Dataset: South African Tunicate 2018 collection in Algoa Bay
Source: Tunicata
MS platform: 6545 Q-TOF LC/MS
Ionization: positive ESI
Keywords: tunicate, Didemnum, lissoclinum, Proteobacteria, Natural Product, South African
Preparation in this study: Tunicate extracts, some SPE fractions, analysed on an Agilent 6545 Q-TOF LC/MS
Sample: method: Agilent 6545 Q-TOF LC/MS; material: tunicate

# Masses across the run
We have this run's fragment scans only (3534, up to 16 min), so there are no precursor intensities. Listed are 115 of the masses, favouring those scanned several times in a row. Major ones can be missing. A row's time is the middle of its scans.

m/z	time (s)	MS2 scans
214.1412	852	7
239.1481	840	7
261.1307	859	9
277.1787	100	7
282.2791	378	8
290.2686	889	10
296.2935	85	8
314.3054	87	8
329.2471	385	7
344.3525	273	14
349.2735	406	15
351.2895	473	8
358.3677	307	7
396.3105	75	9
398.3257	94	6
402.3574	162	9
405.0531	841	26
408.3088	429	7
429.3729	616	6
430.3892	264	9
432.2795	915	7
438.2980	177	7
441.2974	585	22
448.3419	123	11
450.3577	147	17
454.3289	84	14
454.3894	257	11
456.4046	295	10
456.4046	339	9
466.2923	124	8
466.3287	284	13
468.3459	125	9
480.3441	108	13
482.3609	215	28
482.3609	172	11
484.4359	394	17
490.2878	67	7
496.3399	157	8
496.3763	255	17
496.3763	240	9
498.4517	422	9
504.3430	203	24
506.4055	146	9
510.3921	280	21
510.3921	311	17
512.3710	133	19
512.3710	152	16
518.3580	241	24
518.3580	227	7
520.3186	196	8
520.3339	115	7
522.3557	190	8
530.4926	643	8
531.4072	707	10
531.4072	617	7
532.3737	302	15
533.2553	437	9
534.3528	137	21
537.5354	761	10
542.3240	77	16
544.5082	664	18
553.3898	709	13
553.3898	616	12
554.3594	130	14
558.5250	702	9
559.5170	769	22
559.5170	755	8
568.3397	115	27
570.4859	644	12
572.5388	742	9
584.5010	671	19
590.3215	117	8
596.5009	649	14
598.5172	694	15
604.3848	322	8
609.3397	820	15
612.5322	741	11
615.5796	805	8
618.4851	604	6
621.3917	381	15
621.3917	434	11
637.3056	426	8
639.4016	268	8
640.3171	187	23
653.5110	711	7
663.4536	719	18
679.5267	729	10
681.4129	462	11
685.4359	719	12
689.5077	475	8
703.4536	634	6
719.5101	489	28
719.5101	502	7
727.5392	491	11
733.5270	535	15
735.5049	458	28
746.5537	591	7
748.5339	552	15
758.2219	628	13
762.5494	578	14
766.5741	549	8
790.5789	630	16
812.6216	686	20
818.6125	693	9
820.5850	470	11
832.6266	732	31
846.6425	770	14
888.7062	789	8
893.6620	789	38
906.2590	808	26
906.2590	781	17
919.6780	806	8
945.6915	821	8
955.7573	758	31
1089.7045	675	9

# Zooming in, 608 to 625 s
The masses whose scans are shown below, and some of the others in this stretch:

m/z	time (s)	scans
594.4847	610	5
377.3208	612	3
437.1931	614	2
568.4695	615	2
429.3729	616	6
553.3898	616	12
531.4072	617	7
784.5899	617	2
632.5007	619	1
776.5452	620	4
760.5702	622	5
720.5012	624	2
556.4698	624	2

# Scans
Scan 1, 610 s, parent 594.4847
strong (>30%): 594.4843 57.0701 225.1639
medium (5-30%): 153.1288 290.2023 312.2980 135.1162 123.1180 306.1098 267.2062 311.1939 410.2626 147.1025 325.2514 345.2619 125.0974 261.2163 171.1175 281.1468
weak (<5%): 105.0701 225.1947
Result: Small ions: 135.1162 C10H15+, 105.0701 C8H9+, 57.0701 C4H9+.

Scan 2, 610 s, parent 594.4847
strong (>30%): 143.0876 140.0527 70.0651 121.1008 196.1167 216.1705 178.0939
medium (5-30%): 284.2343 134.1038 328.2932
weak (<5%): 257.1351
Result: Small ions: 121.1008 C9H13+, 70.0651 C4H8N+. Possible markers: 70.0651 (proline immonium).

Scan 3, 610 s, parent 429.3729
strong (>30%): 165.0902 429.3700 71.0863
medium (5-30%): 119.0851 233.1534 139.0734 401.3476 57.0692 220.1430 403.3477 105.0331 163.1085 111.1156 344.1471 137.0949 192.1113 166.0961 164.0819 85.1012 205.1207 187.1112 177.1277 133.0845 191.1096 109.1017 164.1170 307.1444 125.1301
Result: The ion is C29H49O2+.
Assigned peaks:
  57.0692: C4H9+
  85.1012: C6H13+
  105.0331: C7H5O+
  109.1017: C8H13+
  111.1156: C8H15+
  119.0851: C9H11+
  137.0949: C9H13O+
  165.0902: C10H13O2+
  177.1277: C12H17O+
  187.1112: C13H15O+
  205.1207: C13H17O2+
  233.1534: C15H21O2+ (C14H28 lost)
  429.3700: C29H49O2+ precursor

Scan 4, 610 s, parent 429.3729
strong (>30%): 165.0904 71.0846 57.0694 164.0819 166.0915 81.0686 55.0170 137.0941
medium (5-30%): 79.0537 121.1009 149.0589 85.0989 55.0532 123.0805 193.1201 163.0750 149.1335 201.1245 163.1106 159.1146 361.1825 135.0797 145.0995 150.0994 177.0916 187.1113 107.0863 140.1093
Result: The ion is C29H49O2+.
Assigned peaks:
  55.0170: C3H3O+
  55.0532: C4H7+
  57.0694: C4H9+
  71.0846: C5H11+
  79.0537: C6H7+
  81.0686: C6H9+
  121.1009: C9H13+
  123.0805: C8H11O+
  135.0797: C9H11O+
  149.0589: C9H9O2+
  163.0750: C10H11O2+
  163.1106: C11H15O+
  164.0819: C10H12O2+•
  165.0904: C10H13O2+
  187.1113: C13H15O+

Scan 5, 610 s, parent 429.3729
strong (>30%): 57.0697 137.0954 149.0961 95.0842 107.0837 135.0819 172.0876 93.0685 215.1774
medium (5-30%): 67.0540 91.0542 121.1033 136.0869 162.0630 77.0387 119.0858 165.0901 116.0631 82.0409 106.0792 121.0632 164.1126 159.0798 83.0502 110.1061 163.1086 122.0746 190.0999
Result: The ion is C29H49O2+.
Assigned peaks:
  57.0697: C4H9+
  67.0540: C5H7+
  77.0387: C6H5+
  91.0542: C7H7+
  119.0858: C9H11+
  136.0869: C9H12O+•
  137.0954: C9H13O+
  149.0961: C10H13O+
  159.0798: C11H11O+
  165.0901: C10H13O2+
  172.0876: C12H12O+•

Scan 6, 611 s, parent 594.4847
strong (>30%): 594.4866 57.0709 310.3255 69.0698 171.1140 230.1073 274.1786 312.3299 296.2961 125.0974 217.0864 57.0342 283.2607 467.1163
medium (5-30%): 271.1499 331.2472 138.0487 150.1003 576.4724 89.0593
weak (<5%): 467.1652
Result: Mass differences fit H2O to 576.4724. Small ions: 89.0593 C4H9O2+, 69.0698 C5H9+, 57.0342 C3H5O+. Possible markers: 89.0593 (polyethylene glycol unit).

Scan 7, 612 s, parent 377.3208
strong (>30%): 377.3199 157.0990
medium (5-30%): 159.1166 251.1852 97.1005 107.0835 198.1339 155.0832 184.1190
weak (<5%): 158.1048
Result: The ion is C28H41+. This scan alone may not settle the call.

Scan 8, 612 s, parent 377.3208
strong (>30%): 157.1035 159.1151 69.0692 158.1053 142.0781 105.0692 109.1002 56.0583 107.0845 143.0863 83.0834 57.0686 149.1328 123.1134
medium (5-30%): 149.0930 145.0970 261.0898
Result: The ion is C28H41+. This scan alone may not settle the call.

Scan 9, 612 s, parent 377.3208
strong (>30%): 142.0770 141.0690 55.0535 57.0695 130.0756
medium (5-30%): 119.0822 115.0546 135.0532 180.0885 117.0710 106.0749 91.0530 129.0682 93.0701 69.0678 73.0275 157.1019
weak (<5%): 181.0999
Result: Ion formula probably C28H41+. This scan alone may not settle the call.
Assigned peaks:
  55.0535: C4H7+
  57.0695: C4H9+
  91.0530: C7H7+
  93.0701: C7H9+
  115.0546: C9H7+
  141.0690: C11H9+
  142.0770: C11H10+•
  181.0999: C14H13+ (C14H28 lost)

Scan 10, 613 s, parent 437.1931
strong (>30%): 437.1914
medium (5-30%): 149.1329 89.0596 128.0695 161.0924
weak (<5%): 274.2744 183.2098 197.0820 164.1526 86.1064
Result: Ion formula probably C24H30NaO6+.
Assigned peaks:
  149.1329: C11H17+
  161.0924: C9H14NaO+
  437.1914: C24H30NaO6+ precursor

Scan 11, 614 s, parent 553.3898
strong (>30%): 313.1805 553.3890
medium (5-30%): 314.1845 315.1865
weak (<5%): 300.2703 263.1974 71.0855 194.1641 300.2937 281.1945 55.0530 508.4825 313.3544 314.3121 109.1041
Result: Ion formula probably C30H58NaO5S+.
Ranked candidates for C30H58O5S [M+Na]+:
  Didodecyl 3,3'-sulphinylbispropionate, CCCCCCCCCCCCOC(=O)CC[S+]([O-])CCC(=O)OCCCCCCCCCCCC (0.20)
  none of these (0.80)
Assigned peaks:
  313.1805: C15H30NaO3S+
  553.3890: C30H58NaO5S+ precursor

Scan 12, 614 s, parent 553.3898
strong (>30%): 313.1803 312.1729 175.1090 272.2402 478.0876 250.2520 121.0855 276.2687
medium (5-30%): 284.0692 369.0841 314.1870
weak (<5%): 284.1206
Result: Ion formula probably C30H58NaO5S+. This scan alone may not settle the call.
Ranked candidates for C30H58O5S [M+Na]+:
  Didodecyl 3,3'-sulphinylbispropionate, CCCCCCCCCCCCOC(=O)CC[S+]([O-])CCC(=O)OCCCCCCCCCCCC (0.24)
  none of these (0.76)
Assigned peaks:
  121.0855: C5H13O3+
  175.1090: C10H16NaO+
  313.1803: C15H30NaO3S+

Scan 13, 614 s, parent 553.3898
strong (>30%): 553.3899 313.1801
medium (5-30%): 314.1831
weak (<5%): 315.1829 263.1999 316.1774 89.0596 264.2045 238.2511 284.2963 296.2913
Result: Likely formula C30H58O5S ([M+Na]+, ion C30H58NaO5S+).
Ranked candidates for C30H58O5S [M+Na]+:
  Didodecyl 3,3'-sulphinylbispropionate, CCCCCCCCCCCCOC(=O)CC[S+]([O-])CCC(=O)OCCCCCCCCCCCC (0.21)
  none of these (0.79)
Assigned peaks:
  313.1801: C15H30NaO3S+
  553.3899: C30H58NaO5S+ precursor

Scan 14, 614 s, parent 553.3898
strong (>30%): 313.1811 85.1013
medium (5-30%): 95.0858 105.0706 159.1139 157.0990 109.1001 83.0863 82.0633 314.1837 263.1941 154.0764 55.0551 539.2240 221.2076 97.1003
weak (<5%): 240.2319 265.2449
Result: Ion formula probably C33H54NaO5+. This scan alone may not settle the call.

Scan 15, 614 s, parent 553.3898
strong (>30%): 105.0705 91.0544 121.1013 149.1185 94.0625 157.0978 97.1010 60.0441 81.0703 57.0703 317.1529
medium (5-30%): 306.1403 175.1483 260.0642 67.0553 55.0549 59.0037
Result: Ion formula probably C30H58NaO5S+. This scan alone may not settle the call.
Ranked candidates for C30H58O5S [M+Na]+:
  Didodecyl 3,3'-sulphinylbispropionate, CCCCCCCCCCCCOC(=O)CC[S+]([O-])CCC(=O)OCCCCCCCCCCCC (0.24)
  none of these (0.76)
Assigned peaks:
  55.0549: C4H7+
  57.0703: C4H9+
  81.0703: C6H9+
  91.0544: C7H7+
  97.1010: C7H13+
  105.0705: C8H9+
  121.1013: C9H13+
  175.1483: C13H19+

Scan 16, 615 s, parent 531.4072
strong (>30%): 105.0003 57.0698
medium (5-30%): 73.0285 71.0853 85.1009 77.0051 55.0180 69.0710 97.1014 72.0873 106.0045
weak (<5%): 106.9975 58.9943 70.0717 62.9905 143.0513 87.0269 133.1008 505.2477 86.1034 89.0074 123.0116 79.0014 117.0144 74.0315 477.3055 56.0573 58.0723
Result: Comes out with scan 13, and the two masses fit one molecule, C30H58O5S, as [M+Na]+ there and [M+H]+ here. Likely CCCCCCCCCCCCOC(=O)CCSCCC(=O)OCCCCCCC(O)CCCCC or a close isomer (C30H58O5S, [M+H]+).
Assigned peaks:
  55.0180: C3H3O+
  57.0698: C4H9+
  71.0853: C5H11+
  73.0285: C3H5O2+
  77.0051: C2H5OS+
  85.1009: C6H13+
  97.1014: C7H13+
  105.0003: C3H5O2S+
  106.9975: C2H3O5+

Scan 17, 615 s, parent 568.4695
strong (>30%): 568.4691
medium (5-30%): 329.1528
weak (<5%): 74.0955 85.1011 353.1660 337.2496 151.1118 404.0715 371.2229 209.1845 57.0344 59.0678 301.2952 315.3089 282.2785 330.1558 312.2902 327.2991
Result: Small ions: 151.1118 C10H15O+, 85.1011 C6H13+, 74.0955 C4H12N+.

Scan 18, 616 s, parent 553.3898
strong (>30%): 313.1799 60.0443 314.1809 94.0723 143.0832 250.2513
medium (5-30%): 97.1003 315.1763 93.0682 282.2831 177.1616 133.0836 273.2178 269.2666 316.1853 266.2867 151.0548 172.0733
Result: Appears at about the same time as scan 16, and the two masses fit one molecule, C30H58O5S, as [M+H]+ there and [M+Na]+ here. The ion is then C30H58NaO5S+.

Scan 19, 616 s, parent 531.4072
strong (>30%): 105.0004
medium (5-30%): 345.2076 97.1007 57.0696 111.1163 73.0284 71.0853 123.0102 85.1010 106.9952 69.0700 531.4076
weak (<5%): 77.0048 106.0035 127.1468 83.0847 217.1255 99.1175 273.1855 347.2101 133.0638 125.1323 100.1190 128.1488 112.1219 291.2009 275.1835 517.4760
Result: Appears at about the same time as scan 13, and together they fit one molecule, C30H58O5S, as [M+Na]+ there and [M+H]+ here. Level 3: C30H58O5S | [M+H]+ | CCCCCCCCCCCCOC(=O)CCSCCC(=O)OCCCCCCC(O)CCCCC or isomer Chain, branch and double-bond positions are not determined. (Carboxylic acids and derivatives).
Assigned peaks:
  71.0853: C5H11+
  73.0284: C3H5O2+
  77.0048: C2H5OS+
  83.0847: C6H11+
  85.1010: C6H13+
  97.1007: C7H13+
  99.1175: C7H15+
  105.0004: C3H5O2S+
  111.1163: C8H15+
  123.0102: C3H7O3S+
  125.1323: C9H17+
  127.1468: C9H19+
  273.1855: C18H25O2+
  345.2076: C18H33O4S+ (C12H26O lost)
  531.4076: C30H59O5S+ precursor

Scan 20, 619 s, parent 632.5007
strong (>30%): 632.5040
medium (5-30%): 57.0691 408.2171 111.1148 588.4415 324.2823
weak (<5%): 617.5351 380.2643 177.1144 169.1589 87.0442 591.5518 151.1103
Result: Small ions: 169.1589 C11H21O+, 87.0442 C4H7O2+, 57.0691 C4H9+.

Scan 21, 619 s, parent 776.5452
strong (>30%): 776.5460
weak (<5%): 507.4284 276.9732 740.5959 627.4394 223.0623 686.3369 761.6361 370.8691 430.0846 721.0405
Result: Tentatively the lipid PS 35:1 (C41H78NO10P, [M+H]+). This scan alone may not settle the call.
Assigned peaks:
  223.0623: C14H9NO2+•
  276.9732: C8H6O9P+
  776.5460: C41H79NO10P+ precursor

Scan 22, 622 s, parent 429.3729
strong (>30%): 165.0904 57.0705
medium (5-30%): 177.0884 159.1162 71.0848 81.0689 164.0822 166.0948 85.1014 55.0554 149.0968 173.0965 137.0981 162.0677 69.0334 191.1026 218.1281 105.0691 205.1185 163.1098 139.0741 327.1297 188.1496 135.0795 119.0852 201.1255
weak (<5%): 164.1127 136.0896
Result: The ion is C29H49O2+.
Ranked candidates for C29H48O2 [M+H]+:
  Cc1c(C)c2c(c(C)c1O)C=CC(C)(CCCC(C)CCCC(C)CCCC(C)C)O2 (0.37)
  CC(=CCC1=C(C)C(=O)C(C)=C(C)C1=O)CCCC(C)CCCC(C)CCCC(C)C (0.05)
  none of these (0.58)
Assigned peaks:
  57.0705: C4H9+
  69.0334: C4H5O+
  71.0848: C5H11+
  81.0689: C6H9+
  85.1014: C6H13+
  105.0691: C8H9+
  119.0852: C9H11+
  135.0795: C9H11O+
  139.0741: C8H11O2+
  159.1162: C12H15+
  164.0822: C10H12O2+•
  165.0904: C10H13O2+
  173.0965: C12H13O+

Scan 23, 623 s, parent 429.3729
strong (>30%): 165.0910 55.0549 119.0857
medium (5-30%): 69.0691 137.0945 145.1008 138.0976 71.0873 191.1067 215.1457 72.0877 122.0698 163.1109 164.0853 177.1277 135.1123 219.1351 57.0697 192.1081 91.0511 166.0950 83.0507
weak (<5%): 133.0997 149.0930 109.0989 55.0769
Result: The ion is C29H49O2+.
Assigned peaks:
  55.0549: C4H7+
  57.0697: C4H9+
  69.0691: C5H9+
  119.0857: C9H11+
  145.1008: C11H13+
  163.1109: C11H15O+
  165.0910: C10H13O2+
  177.1277: C12H17O+
  191.1067: C12H15O2+

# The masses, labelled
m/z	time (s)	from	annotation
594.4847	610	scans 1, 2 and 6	no label
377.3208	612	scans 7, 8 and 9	probably C28H41+
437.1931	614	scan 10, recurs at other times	tentatively C24H30NaO6+ (perhaps background, or a peak's tail)
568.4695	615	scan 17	no label
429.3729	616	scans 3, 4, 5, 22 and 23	C29H49O2+
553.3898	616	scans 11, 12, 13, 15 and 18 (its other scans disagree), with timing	probably [M+Na]+ of the molecule that gives 531.4072 (likely CCCCCCCCCCCCOC(=O)CCSCCC(=O)OCCCCCCC(O)CCCCC or an isomer), usually a lab contaminant
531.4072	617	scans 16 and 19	likely CCCCCCCCCCCCOC(=O)CCSCCC(=O)OCCCCCCC(O)CCCCC or an isomer, C30H58O5S [M+H]+, usually a lab contaminant
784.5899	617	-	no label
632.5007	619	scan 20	no label
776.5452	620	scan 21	tentatively PS 35:1, C41H78NO10P [M+H]+
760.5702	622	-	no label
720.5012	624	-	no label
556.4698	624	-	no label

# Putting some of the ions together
- At 617 s, 2 masses probably come from one molecule, likely CCCCCCCCCCCCOC(=O)CCSCCC(=O)OCCCCCCC(O)CCCCC or an isomer (C30H58O5S), usually a lab contaminant: 531.4072 [M+H]+ and 553.3898 [M+Na]+.